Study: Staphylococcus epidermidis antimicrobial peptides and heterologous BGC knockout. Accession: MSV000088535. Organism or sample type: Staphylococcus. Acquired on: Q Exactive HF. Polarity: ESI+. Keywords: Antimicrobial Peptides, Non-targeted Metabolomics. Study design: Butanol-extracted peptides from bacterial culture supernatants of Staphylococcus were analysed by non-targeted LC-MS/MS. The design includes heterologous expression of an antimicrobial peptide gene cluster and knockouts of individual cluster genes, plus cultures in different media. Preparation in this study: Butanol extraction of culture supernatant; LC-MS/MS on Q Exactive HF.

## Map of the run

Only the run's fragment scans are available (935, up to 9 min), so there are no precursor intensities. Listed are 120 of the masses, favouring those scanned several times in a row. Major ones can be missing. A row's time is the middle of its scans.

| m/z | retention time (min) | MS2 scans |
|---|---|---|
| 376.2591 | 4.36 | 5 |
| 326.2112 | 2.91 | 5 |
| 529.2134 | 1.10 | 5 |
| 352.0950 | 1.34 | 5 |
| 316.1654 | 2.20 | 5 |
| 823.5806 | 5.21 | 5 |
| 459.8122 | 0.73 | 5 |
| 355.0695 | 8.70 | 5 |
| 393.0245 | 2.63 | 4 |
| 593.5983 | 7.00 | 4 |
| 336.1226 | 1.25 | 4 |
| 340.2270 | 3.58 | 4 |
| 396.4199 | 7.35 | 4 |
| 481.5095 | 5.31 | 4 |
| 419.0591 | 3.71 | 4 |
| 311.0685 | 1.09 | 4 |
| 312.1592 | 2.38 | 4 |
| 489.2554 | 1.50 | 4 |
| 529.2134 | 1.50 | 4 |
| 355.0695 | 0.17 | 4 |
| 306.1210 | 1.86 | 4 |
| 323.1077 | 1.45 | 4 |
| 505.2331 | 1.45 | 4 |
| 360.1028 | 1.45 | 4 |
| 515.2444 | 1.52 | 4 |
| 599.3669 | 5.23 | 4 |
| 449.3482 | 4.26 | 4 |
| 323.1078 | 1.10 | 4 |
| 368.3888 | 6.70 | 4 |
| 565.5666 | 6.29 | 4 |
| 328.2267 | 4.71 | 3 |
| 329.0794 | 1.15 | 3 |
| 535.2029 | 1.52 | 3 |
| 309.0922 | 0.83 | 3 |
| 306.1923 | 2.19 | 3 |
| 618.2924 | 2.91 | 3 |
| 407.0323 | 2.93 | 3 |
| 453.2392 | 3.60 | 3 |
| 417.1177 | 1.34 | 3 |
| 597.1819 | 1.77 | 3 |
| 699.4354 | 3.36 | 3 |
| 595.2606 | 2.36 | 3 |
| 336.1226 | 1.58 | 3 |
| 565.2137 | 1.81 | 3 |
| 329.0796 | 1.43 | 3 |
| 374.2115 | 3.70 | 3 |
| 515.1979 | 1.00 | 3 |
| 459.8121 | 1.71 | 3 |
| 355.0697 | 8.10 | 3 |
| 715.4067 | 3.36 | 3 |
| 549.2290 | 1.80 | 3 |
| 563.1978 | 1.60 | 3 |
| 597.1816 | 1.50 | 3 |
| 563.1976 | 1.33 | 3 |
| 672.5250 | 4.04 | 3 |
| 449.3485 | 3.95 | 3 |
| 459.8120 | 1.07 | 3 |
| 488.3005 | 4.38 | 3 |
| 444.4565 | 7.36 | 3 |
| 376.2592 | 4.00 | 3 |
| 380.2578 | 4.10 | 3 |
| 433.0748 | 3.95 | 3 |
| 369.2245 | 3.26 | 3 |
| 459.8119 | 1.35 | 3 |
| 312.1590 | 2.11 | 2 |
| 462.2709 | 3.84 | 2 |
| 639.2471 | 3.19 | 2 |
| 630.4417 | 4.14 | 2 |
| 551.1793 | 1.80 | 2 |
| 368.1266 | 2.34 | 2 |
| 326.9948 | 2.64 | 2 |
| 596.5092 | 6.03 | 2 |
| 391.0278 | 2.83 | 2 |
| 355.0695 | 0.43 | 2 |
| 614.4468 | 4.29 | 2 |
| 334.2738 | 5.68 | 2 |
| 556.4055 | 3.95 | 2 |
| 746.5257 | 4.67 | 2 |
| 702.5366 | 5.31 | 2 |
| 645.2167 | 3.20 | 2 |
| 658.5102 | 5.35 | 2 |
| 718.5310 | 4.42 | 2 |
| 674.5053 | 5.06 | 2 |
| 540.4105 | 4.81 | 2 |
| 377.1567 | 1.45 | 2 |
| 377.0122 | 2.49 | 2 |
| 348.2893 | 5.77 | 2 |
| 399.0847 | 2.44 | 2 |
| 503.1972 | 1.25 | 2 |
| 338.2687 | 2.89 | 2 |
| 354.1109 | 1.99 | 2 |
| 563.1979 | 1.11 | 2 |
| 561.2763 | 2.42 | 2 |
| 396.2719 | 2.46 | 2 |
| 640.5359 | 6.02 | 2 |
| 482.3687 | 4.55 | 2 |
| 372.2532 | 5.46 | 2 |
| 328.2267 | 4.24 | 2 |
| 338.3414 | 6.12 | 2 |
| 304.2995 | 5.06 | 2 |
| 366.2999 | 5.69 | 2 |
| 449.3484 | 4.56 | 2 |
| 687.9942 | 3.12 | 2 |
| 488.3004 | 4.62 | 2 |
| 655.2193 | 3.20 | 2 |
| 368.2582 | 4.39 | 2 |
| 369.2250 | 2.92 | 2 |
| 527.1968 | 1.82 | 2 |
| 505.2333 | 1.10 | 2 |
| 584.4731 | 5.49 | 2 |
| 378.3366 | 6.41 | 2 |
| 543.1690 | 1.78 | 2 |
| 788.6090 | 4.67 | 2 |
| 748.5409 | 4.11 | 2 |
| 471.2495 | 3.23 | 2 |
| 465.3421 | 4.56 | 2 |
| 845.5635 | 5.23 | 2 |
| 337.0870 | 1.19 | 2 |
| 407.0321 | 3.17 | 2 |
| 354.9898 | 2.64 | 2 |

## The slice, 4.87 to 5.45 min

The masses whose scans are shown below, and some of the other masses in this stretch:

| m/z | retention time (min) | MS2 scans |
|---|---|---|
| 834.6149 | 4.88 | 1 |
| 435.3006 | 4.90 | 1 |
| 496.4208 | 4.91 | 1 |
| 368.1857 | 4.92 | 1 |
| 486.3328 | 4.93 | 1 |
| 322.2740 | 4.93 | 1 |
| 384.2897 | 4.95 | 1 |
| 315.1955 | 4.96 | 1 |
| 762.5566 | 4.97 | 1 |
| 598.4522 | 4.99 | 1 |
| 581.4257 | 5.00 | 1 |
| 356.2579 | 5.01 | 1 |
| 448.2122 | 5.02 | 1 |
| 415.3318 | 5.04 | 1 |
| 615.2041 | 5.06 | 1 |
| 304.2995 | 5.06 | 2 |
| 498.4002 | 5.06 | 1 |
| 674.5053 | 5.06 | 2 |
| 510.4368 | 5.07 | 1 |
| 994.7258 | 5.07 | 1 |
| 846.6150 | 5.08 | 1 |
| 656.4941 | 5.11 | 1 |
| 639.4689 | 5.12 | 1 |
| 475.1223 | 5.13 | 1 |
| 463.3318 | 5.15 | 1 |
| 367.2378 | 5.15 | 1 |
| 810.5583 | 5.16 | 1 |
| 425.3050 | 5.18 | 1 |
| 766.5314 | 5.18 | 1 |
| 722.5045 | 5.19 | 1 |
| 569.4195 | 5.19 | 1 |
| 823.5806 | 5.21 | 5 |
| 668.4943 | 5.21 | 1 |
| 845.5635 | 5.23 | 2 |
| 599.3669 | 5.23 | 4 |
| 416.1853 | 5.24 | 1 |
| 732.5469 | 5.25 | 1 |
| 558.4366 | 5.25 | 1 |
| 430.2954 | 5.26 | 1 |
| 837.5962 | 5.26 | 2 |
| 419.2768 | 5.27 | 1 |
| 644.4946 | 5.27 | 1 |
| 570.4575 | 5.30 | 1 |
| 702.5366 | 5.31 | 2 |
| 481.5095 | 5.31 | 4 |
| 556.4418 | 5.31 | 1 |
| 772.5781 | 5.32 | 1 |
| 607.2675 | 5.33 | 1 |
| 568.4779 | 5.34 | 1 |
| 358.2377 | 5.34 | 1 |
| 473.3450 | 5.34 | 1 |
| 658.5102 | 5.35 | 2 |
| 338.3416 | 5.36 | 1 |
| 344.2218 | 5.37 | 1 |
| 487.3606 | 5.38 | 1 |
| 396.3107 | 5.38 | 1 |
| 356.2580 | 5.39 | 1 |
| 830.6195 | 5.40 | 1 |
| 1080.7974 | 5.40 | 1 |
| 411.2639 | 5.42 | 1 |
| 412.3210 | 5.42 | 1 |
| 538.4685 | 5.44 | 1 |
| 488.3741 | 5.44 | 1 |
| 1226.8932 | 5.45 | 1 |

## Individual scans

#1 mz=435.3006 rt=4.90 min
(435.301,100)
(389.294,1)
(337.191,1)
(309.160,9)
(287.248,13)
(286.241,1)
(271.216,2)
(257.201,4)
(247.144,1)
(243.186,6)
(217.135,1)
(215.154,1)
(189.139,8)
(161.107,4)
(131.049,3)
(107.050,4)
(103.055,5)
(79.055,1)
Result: Composition C28H39N2O2+; not identified further. Confidence 0.98.
Peak formulas, by exact mass:
  m/z 435.301 C28H39N2O2+ (precursor)
  m/z 309.160 C19H21N2O2+ (C9H18 lost)
  m/z 287.248 C19H31N2+ (C9H8O2 lost)
  m/z 257.201 C17H25N2+ (C11H14O2 lost)
  m/z 247.144 C14H19N2O2+ (C14H20 lost)
  m/z 243.186 C16H23N2+ (C12H16O2 lost)
  m/z 217.135 C13H17N2O+
  m/z 215.154 C14H19N2+
  m/z 189.139 C12H17N2+
  m/z 161.107 C10H13N2+
  m/z 131.049 C9H7O+
  m/z 107.050 C7H7O+
  m/z 103.055 C8H7+
  m/z 79.055 C6H7+

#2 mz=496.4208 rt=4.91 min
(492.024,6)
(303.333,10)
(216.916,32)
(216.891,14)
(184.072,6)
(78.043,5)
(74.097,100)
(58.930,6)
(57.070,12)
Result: By mass alone: 74.097 C4H12N+, 57.070 C4H9+.

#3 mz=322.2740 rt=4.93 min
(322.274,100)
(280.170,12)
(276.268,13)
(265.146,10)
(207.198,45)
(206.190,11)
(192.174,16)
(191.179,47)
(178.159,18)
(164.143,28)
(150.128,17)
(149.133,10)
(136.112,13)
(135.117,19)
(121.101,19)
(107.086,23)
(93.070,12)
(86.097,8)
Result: C20H36NO2+; most likely C20H35NO2 as [M+H]+. No structure assigned. Confidence 0.98. Likely class: Carboxylic acids and derivatives.
Peak formulas, by exact mass:
  m/z 322.274 C20H36NO2+ (precursor)
  m/z 206.190 C14H24N+ (C6H12O2 lost)
  m/z 192.174 C13H22N+ (C7H14O2 lost)
  m/z 191.179 C14H23+ (C6H13NO2 lost)
  m/z 178.159 C12H20N+ (C8H16O2 lost)
  m/z 164.143 C11H18N+ (C9H18O2 lost)
  m/z 150.128 C10H16N+ (C10H20O2 lost)
  m/z 149.133 C11H17+ (C9H19NO2 lost)
  m/z 136.112 C9H14N+ (C11H22O2 lost)
  m/z 135.117 C10H15+ (C10H21NO2 lost)
  m/z 121.101 C9H13+
  m/z 107.086 C8H11+
  m/z 93.070 C7H9+
  m/z 86.097 C5H12N+

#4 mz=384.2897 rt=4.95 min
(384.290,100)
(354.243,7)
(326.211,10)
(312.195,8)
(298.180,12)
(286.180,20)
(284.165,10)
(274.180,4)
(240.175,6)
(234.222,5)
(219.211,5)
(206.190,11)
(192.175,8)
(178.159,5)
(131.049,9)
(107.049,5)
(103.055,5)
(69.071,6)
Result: Composition C25H38NO2+; not identified further. Confidence 0.90.
Peak formulas, by exact mass:
  m/z 384.290 C25H38NO2+ (precursor)
  m/z 354.243 C23H32NO2+ (C2H6 lost)
  m/z 298.180 C19H24NO2+ (C6H14 lost)
  m/z 286.180 C18H24NO2+ (C7H14 lost)
  m/z 284.165 C18H22NO2+ (C7H16 lost)
  m/z 240.175 C17H22N+ (C8H16O2 lost)
  m/z 234.222 C16H28N+ (C9H10O2 lost)
  m/z 219.211 C16H27+ (C9H11NO2 lost)
  m/z 206.190 C14H24N+ (C11H14O2 lost)
  m/z 192.175 C13H22N+ (C12H16O2 lost)
  m/z 178.159 C12H20N+
  m/z 131.049 C9H7O+
  m/z 107.049 C7H7O+
  m/z 103.055 C8H7+
  m/z 69.071 C5H9+

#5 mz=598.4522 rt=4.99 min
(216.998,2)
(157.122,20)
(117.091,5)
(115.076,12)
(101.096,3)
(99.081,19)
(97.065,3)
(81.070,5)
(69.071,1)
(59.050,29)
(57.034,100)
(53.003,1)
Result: C30H64NO10+; most likely C30H60O10 as [M+NH4]+. No structure assigned. Confidence 0.95. Likely class: Organooxygen compounds.
Peak formulas, by exact mass:
  m/z 157.122 C9H17O2+
  m/z 117.091 C6H13O2+
  m/z 115.076 C6H11O2+
  m/z 99.081 C6H11O+
  m/z 81.070 C6H9+
  m/z 59.050 C3H7O+
  m/z 57.034 C3H5O+
Possible structures for C30H60O10 [M+NH4]+ (probability):
  C=CCOCC(C)OCC(C)OCC(C)OCC(C)OCC(C)OCC(C)OCC(C)OCC(C)OCC(C)O (in silico): 0.18
  C=CCOC(C)COC(C)COC(C)COC(C)COC(C)COC(C)COC(C)COC(C)COC(C)CO (in silico): 0.05
  other: 0.77

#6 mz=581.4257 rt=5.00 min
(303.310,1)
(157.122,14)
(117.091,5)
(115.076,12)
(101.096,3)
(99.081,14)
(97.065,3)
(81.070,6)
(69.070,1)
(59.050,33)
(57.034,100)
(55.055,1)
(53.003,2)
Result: Comes out with scan 5, and the two masses fit one molecule, C30H60O10, as [M+NH4]+ there and [M+H]+ here. So this ion is probably C30H61O10+.
Peak formulas, by exact mass:
  m/z 157.122 C9H17O2+
  m/z 117.091 C6H13O2+
  m/z 115.076 C6H11O2+
  m/z 99.081 C6H11O+
  m/z 81.070 C6H9+
  m/z 59.050 C3H7O+
  m/z 57.034 C3H5O+

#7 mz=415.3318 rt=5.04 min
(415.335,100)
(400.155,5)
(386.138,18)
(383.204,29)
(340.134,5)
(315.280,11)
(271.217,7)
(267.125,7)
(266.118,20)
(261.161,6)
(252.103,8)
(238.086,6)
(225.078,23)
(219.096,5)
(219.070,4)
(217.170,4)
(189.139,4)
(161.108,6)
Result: By mass alone: 161.108 C10H13N2+.

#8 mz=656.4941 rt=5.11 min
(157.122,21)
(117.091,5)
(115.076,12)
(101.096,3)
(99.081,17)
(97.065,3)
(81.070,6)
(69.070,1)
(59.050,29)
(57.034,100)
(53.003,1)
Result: C33H70NO11+; most likely C33H66O11 as [M+NH4]+. No structure assigned. Confidence 0.96. Likely class: Organooxygen compounds.
Peak formulas, by exact mass:
  m/z 157.122 C9H17O2+
  m/z 117.091 C6H13O2+
  m/z 115.076 C6H11O2+
  m/z 99.081 C6H11O+
  m/z 81.070 C6H9+
  m/z 59.050 C3H7O+
  m/z 57.034 C3H5O+
Possible structures for C33H66O11 [M+NH4]+ (probability):
  C=CCOCC(C)OCC(C)OCC(C)OCC(C)OCC(C)OCC(C)OCC(C)OCC(C)OCC(C)OCC(C)O (in silico): 0.10
  C=CCOC(C)COC(C)COC(C)COC(C)COC(C)COC(C)COC(C)COC(C)COC(C)COC(C)CO (in silico): 0.08
  CCC(C)(C)C(=O)OCC(C)OCC(C)OCC(C)OCC(C)OCC(C)OCC(C)OCC(C)OCC(C)OCC(C)O: 0.03
  C=CCOCCCOCCCOCCCOCCCOCCCOCCCOCCCOCCCOCCCOCC(C)O: 0.03
  other: 0.76

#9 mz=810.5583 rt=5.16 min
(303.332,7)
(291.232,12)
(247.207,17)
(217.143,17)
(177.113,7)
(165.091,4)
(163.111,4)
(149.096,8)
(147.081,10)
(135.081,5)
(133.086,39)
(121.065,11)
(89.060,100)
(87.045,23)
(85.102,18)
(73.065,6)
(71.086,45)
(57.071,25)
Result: C41H80NO14+; most likely C41H76O14 as [M+NH4]+. No structure assigned. Confidence 0.92. Likely class: Phenol ethers.
Peak formulas, by exact mass:
  m/z 291.232 C19H31O2+
  m/z 247.207 C17H27O+
  m/z 217.143 C11H21O4+
  m/z 177.113 C8H17O4+
  m/z 165.091 C10H13O2+
  m/z 163.111 C11H15O+
  m/z 149.096 C10H13O+
  m/z 147.081 C10H11O+
  m/z 135.081 C9H11O+
  m/z 133.086 C6H13O3+
  m/z 121.065 C8H9O+
  m/z 89.060 C4H9O2+
  m/z 87.045 C4H7O2+
  m/z 85.102 C6H13+
  m/z 73.065 C4H9O+
  m/z 71.086 C5H11+
  m/z 57.071 C4H9+
Possible structures for C41H76O14 [M+NH4]+ (probability):
  CCCCCCCCCc1ccc(OCCOCCOCCOCCOCCOCCOCCOCCOCCOCCOCCOCCOCCO)cc1: 0.46
  CCCCCCC(C)(C)c1ccc(OCCOCCOCCOCCOCCOCCOCCOCCOCCOCCOCCOCCOCCO)cc1: 0.07
  CCC(C)CCC(CC)c1ccc(OCCOCCOCCOCCOCCOCCOCCOCCOCCOCCOCCOCCOCCO)cc1: 0.05
  CCCCCC(C)(CC)c1ccc(OCCOCCOCCOCCOCCOCCOCCOCCOCCOCCOCCOCCOCCO)cc1: 0.04
  other: 0.38

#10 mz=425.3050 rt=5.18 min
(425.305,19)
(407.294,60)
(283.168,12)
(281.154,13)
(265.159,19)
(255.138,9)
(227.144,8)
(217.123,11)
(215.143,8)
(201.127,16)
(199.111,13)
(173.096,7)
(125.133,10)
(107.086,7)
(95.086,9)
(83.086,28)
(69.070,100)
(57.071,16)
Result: Composition C28H41O3+; not identified further. Confidence 0.99.
Peak formulas, by exact mass:
  m/z 425.305 C28H41O3+ (precursor)
  m/z 407.294 C28H39O2+ (H2O lost)
  m/z 281.154 C19H21O2+ (C9H20O lost)
  m/z 265.159 C19H21O+ (C9H20O2 lost)
  m/z 255.138 C17H19O2+ (C11H22O lost)
  m/z 227.144 C16H19O+ (C12H22O2 lost)
  m/z 217.123 C14H17O2+
  m/z 215.143 C15H19O+
  m/z 201.127 C14H17O+
  m/z 173.096 C12H13O+
  m/z 125.133 C9H17+
  m/z 107.086 C8H11+
  m/z 95.086 C7H11+
  m/z 83.086 C6H11+
  m/z 69.070 C5H9+
  m/z 57.071 C4H9+

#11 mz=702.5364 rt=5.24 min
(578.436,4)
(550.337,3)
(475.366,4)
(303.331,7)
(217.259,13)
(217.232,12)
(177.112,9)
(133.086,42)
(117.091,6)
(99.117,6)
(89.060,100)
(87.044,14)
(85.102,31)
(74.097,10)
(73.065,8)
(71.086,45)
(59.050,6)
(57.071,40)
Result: C35H76NO12+; most likely C35H72O12 as [M+NH4]+. No structure assigned. Confidence 0.93. Likely class: Organooxygen compounds.
Peak formulas, by exact mass:
  m/z 177.112 C8H17O4+
  m/z 133.086 C6H13O3+
  m/z 117.091 C6H13O2+
  m/z 99.117 C7H15+
  m/z 89.060 C4H9O2+
  m/z 87.044 C4H7O2+
  m/z 85.102 C6H13+
  m/z 73.065 C4H9O+
  m/z 71.086 C5H11+
  m/z 59.050 C3H7O+
  m/z 57.071 C4H9+

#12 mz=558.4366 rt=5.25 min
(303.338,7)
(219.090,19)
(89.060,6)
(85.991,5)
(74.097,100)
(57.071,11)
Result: Formula candidates: C31H60NO7+, score 0.59. Assuming C31H60NO7+: assigned product ions: 74.097 C4H12N+, 57.071 C4H9+.

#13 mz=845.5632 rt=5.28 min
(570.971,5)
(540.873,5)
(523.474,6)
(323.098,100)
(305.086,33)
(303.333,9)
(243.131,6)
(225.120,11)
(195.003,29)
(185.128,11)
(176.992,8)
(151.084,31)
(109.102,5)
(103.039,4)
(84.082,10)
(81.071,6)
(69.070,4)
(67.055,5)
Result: C42H83N2NaO11P+; most likely C42H83N2O11P as [M+Na]+. No structure assigned.

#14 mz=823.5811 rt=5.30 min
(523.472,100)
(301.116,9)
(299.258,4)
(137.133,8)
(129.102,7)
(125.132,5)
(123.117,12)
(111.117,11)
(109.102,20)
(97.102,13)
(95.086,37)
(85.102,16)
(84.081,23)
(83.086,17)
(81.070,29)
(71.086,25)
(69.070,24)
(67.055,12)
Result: Elutes with scan 13, and the two masses fit one molecule, C42H83N2O11P, as [M+Na]+ there and [M+H]+ here. [M+H]+ of C42H83N2O11P; a weak lead is CCCCCCCCCCCCCCC(=O)OCC(COP(=O)(O)OCC(O)COC(=O)C(N)CCCCN)OC(=O)CCCCCCCCCCCCCC or something close to it. Confidence 0.52. Likely class: Glycerophospholipids.
Peak formulas, by exact mass:
  m/z 523.472 C33H63O4+
  m/z 137.133 C10H17+
  m/z 129.102 C6H13N2O+
  m/z 125.132 C9H17+
  m/z 123.117 C9H15+
  m/z 111.117 C8H15+
  m/z 109.102 C8H13+
  m/z 97.102 C7H13+
  m/z 95.086 C7H11+
  m/z 85.102 C6H13+
  m/z 84.081 C5H10N+
  m/z 83.086 C6H11+
  m/z 81.070 C6H9+
  m/z 71.086 C5H11+
  m/z 69.070 C5H9+
  m/z 67.055 C5H7+
Possible structures for C42H83N2O11P [M+H]+ (probability):
  CCCCCCCCCCCCCCC(=O)OCC(COP(=O)(O)OCC(O)COC(=O)C(N)CCCCN)OC(=O)CCCCCCCCCCCCCC: 0.29
  CC(C)CCCCCCCCCCCC(=O)OCC(COP(=O)(O)OCC(O)COC(=O)C(N)CCCCN)OC(=O)CCCCCCCCCCCC(C)C (in silico): 0.06
  other: 0.65

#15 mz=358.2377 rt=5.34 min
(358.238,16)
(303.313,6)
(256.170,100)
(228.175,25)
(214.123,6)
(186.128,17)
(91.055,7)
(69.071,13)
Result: Composition C22H32NO3+; not identified further. Confidence 0.99.
Peak formulas, by exact mass:
  m/z 358.238 C22H32NO3+ (precursor)
  m/z 256.170 C17H22NO+ (C5H10O2 lost)
  m/z 228.175 C16H22N+ (C6H10O3 lost)
  m/z 214.123 C14H16NO+ (C8H16O2 lost)
  m/z 186.128 C13H16N+ (C9H16O3 lost)
  m/z 91.055 C7H7+
  m/z 69.071 C5H9+

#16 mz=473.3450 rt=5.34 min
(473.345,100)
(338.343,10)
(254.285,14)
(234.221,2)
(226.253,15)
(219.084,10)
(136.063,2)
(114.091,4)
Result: Composition C24H50NaO7+; not identified further. This ion alone may not settle the call.

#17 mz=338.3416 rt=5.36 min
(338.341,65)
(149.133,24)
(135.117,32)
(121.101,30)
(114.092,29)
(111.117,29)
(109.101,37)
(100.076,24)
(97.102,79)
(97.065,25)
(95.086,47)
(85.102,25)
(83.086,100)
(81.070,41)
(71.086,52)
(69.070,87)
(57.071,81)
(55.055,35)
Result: By mass alone: 135.117 C10H15+, 121.101 C9H13+, 114.092 C6H12NO+, 111.117 C8H15+, 109.101 C8H13+, 100.076 C5H10NO+, 97.102 C7H13+, 97.065 C6H9O+, 95.086 C7H11+, 85.102 C6H13+, 83.086 C6H11+, 81.070 C6H9+, 71.086 C5H11+, 69.070 C5H9+.

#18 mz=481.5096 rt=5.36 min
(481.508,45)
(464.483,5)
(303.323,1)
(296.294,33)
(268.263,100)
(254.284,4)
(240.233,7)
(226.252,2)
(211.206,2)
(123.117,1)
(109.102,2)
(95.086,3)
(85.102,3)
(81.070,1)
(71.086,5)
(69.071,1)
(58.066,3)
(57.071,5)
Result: Ion formula probably C31H65N2O+. Confidence 0.76.
Peak formulas, by exact mass:
  m/z 481.508 C31H65N2O+ (precursor)
  m/z 464.483 C31H62NO+ (NH3 lost)
  m/z 268.263 C17H34NO+
  m/z 240.233 C15H30NO+
  m/z 71.086 C5H11+
  m/z 57.071 C4H9+

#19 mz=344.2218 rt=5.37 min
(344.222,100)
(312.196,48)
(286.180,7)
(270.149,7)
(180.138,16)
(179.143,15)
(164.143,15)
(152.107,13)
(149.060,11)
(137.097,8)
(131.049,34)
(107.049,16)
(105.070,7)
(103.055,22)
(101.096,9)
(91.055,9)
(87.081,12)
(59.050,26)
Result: C21H30NO3+; most likely C21H29NO3 as [M+H]+. No structure assigned. Confidence 0.86. Likely class: Carboxylic acids and derivatives.
Peak formulas, by exact mass:
  m/z 344.222 C21H30NO3+ (precursor)
  m/z 270.149 C17H20NO2+ (C4H10O lost)
  m/z 180.138 C11H18NO+ (C10H12O2 lost)
  m/z 179.143 C12H19O+ (C9H11NO2 lost)
  m/z 164.143 C11H18N+ (C10H12O3 lost)
  m/z 152.107 C9H14NO+ (C12H16O2 lost)
  m/z 149.060 C9H9O2+ (C12H21NO lost)
  m/z 137.097 C9H13O+
  m/z 131.049 C9H7O+
  m/z 107.049 C7H7O+
  m/z 105.070 C8H9+
  m/z 103.055 C8H7+
  m/z 101.096 C6H13O+
  m/z 91.055 C7H7+
  m/z 87.081 C5H11O+
  m/z 59.050 C3H7O+

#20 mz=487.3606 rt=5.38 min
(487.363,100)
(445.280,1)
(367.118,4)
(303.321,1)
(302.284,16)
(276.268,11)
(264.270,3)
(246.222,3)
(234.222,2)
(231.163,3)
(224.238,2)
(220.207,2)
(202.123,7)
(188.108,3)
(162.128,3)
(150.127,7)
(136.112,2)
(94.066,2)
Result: By mass alone: 162.128 C11H16N+, 136.112 C9H14N+.

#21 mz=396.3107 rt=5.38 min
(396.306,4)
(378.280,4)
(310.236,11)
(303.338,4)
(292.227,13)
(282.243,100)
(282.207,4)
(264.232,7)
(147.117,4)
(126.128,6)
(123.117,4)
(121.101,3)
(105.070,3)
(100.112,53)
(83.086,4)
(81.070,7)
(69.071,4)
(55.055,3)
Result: Composition C23H42NO4+; not identified further. Confidence 0.97.
Peak formulas, by exact mass:
  m/z 292.227 C18H30NO2+ (C5H12O2 lost)
  m/z 282.243 C17H32NO2+ (C6H10O2 lost)
  m/z 147.117 C11H15+
  m/z 126.128 C8H16N+
  m/z 123.117 C9H15+
  m/z 100.112 C6H14N+
  m/z 83.086 C6H11+
  m/z 81.070 C6H9+
  m/z 69.071 C5H9+

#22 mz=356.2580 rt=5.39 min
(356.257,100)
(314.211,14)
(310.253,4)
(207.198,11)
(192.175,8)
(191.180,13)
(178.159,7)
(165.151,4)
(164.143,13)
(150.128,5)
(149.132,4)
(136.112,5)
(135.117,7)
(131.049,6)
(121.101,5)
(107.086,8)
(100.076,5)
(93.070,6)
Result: Precursor loses C3H6 to 314.211, CH2O2 to 310.253. Formula candidates: C23H34NO2+, score 0.89. Top candidate: [M+H]+ of C23H33NO2. Assuming C23H34NO2+: assigned product ions: 314.211 C20H28NO2+, 192.175 C13H22N+, 191.180 C14H23+, 178.159 C12H20N+, 164.143 C11H18N+, 150.128 C10H16N+, 149.132 C11H17+, 136.112 C9H14N+, 135.117 C10H15+, 131.049 C9H7O+, 121.101 C9H13+, 107.086 C8H11+, 100.076 C5H10NO+, 93.070 C7H9+.

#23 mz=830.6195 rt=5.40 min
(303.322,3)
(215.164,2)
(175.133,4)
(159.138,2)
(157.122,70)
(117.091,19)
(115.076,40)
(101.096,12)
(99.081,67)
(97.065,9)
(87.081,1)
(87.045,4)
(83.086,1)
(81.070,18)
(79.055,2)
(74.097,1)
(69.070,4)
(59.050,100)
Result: Ion formula probably C42H88NO14+. Confidence 0.55.
Peak formulas, by exact mass:
  m/z 175.133 C9H19O3+
  m/z 157.122 C9H17O2+
  m/z 117.091 C6H13O2+
  m/z 115.076 C6H11O2+
  m/z 101.096 C6H13O+
  m/z 99.081 C6H11O+
  m/z 97.065 C6H9O+
  m/z 81.070 C6H9+
  m/z 69.070 C5H9+
  m/z 59.050 C3H7O+

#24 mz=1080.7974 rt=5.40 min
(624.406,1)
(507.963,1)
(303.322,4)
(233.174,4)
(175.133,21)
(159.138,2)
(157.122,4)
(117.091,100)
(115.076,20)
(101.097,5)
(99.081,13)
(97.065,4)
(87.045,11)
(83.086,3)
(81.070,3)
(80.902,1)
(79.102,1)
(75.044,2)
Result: [M+NH4]+ of C54H110O19; best candidate, uncertain: CC(O)COC(C)COC(C)COC(C)COC(C)COC(C)COC(C)COC(C)COC(C)COC(C)COC(C)COC(C)COC(C)COC(C)COC(C)COC(C)COC(C)COC(C)CO. Confidence 0.64. Likely class: Organooxygen compounds.
Peak formulas, by exact mass:
  m/z 175.133 C9H19O3+
  m/z 117.091 C6H13O2+
  m/z 115.076 C6H11O2+
  m/z 101.097 C6H13O+
  m/z 99.081 C6H11O+
  m/z 97.065 C6H9O+
  m/z 87.045 C4H7O2+
Possible structures for C54H110O19 [M+NH4]+ (probability):
  CC(O)COC(C)COC(C)COC(C)COC(C)COC(C)COC(C)COC(C)COC(C)COC(C)COC(C)COC(C)COC(C)COC(C)COC(C)COC(C)COC(C)COC(C)CO: 0.64
  other: 0.36

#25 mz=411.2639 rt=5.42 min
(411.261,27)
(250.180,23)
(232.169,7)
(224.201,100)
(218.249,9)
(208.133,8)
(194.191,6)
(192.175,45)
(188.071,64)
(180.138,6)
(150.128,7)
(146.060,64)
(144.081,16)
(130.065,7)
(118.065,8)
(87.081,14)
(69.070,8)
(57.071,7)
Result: C25H35N2O3+; most likely C25H34N2O3 as [M+H]+. No structure assigned. Confidence 0.96.
Peak formulas, by exact mass:
  m/z 411.261 C25H35N2O3+ (precursor)
  m/z 250.180 C15H24NO2+ (C10H11NO lost)
  m/z 224.201 C14H26NO+ (C11H9NO2 lost)
  m/z 208.133 C12H18NO2+
  m/z 194.191 C13H24N+
  m/z 192.175 C13H22N+
  m/z 188.071 C11H10NO2+
  m/z 180.138 C11H18NO+
  m/z 150.128 C10H16N+
  m/z 146.060 C9H8NO+
  m/z 144.081 C10H10N+
  m/z 130.065 C9H8N+
  m/z 118.065 C8H8N+
  m/z 87.081 C5H11O+
  m/z 69.070 C5H9+
  m/z 57.071 C4H9+

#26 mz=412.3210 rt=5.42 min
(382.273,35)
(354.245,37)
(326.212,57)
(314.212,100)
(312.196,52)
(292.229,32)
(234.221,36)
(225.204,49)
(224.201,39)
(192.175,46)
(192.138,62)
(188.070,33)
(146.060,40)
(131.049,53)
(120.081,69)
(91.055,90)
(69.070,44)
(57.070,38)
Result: Formula candidates: C27H42NO2+, score 0.81. Assuming C27H42NO2+: fragment formulas: 326.212 C21H28NO2+, 314.212 C20H28NO2+, 312.196 C20H26NO2+, 292.229 C18H30NO2+, 224.201 C14H26NO+, 192.175 C13H22N+, 192.138 C12H18NO+, 188.070 C11H10NO2+, 146.060 C9H8NO+, 131.049 C9H7O+, 120.081 C8H10N+, 91.055 C7H7+, 69.070 C5H9+, 57.070 C4H9+.

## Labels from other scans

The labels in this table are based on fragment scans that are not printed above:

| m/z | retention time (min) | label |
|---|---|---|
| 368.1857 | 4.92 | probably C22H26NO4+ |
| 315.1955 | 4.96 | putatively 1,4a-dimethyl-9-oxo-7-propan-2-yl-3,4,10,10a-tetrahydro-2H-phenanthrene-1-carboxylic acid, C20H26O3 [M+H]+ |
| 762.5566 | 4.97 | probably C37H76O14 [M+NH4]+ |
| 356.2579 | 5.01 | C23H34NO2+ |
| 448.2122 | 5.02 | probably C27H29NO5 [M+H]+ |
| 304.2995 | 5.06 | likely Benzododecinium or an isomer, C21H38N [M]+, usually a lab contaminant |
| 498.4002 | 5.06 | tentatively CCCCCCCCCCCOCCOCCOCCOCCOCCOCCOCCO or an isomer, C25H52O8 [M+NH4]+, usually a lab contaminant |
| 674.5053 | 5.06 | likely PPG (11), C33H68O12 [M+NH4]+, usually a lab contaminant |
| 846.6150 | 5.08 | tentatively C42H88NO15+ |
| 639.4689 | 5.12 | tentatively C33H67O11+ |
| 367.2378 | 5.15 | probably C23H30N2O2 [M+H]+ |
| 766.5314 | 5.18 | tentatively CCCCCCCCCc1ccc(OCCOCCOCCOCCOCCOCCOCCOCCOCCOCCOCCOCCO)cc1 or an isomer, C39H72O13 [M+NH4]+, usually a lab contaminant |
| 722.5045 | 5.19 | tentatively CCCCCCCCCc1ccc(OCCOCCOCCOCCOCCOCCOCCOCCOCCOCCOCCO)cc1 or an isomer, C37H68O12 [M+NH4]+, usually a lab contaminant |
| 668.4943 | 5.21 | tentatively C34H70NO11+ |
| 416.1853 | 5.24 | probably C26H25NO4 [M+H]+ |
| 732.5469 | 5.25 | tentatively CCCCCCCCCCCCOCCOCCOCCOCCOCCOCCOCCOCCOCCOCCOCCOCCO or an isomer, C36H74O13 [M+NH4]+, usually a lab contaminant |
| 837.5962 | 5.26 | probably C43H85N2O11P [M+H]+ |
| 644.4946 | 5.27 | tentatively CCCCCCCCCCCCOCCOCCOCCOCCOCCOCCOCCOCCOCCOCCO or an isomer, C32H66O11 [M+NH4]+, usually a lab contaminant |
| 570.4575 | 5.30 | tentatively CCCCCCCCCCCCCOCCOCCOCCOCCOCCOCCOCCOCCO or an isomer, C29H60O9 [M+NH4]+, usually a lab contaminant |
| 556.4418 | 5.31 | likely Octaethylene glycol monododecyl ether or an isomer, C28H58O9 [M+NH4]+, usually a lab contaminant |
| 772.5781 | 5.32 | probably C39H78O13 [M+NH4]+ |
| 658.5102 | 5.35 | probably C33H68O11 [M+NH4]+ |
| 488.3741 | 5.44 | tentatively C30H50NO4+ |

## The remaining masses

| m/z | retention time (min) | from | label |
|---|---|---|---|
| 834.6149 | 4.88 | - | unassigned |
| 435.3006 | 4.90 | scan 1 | C28H39N2O2+ |
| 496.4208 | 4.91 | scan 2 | unassigned |
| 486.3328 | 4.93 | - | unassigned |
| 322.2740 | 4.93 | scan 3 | probably C20H35NO2 [M+H]+ |
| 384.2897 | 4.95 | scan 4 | C25H38NO2+ |
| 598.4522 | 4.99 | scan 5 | probably C30H60O10 [M+NH4]+ |
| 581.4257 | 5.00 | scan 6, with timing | probably [M+H]+ of the molecule that gives 598.4522 (C30H60O10) |
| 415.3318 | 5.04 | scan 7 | unassigned |
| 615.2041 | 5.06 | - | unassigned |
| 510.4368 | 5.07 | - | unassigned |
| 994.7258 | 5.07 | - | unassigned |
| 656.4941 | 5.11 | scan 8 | probably C33H66O11 [M+NH4]+ |
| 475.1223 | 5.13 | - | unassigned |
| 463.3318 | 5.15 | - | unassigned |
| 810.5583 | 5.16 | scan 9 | probably C41H76O14 [M+NH4]+ |
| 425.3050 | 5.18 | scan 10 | C28H41O3+ |
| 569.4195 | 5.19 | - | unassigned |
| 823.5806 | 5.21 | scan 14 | tentatively CCCCCCCCCCCCCCC(=O)OCC(COP(=O)(O)OCC(O)COC(=O)C(N)CCCCN)OC(=O)CCCCCCCCCCCCCC or an isomer, C42H83N2O11P [M+H]+ |
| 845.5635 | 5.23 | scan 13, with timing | probably [M+Na]+ of the molecule that gives 823.5806 (C42H83N2O11P) |
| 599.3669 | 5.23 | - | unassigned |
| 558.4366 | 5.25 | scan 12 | unassigned |
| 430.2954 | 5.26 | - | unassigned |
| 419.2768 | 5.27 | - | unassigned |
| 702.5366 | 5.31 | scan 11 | probably C35H72O12 [M+NH4]+ |
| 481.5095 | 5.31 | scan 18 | tentatively C31H65N2O+ |
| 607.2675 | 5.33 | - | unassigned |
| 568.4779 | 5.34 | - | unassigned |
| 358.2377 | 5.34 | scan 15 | C22H32NO3+ |
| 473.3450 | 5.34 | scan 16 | probably C24H50NaO7+ |
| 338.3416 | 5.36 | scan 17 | unassigned |
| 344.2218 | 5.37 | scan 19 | probably C21H29NO3 [M+H]+ |
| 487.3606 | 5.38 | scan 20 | unassigned |
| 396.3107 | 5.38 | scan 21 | C23H42NO4+ |
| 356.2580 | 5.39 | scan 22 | unassigned |
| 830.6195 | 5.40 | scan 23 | tentatively C42H88NO14+ |
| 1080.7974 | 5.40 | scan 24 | tentatively CC(O)COC(C)COC(C)COC(C)COC(C)COC(C)COC(C)COC(C)COC(C)COC(C)COC(C)COC(C)COC(C)COC(C)COC(C)COC(C)COC(C)COC(C)CO, C54H110O19 [M+NH4]+, usually a lab contaminant |
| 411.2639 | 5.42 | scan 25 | probably C25H34N2O3 [M+H]+ |
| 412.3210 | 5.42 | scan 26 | unassigned |
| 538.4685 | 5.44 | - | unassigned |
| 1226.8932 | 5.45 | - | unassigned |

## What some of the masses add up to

- At 4.99 min, 2 masses probably come from one molecule, C30H60O10: 598.4522 [M+NH4]+ and 581.4257 [M+H]+.
- At 5.21 min, 2 masses probably come from one molecule, tentatively CCCCCCCCCCCCCCC(=O)OCC(COP(=O)(O)OCC(O)COC(=O)C(N)CCCCN)OC(=O)CCCCCCCCCCCCCC or an isomer (C42H83N2O11P): 823.5806 [M+H]+ and 845.5635 [M+Na]+.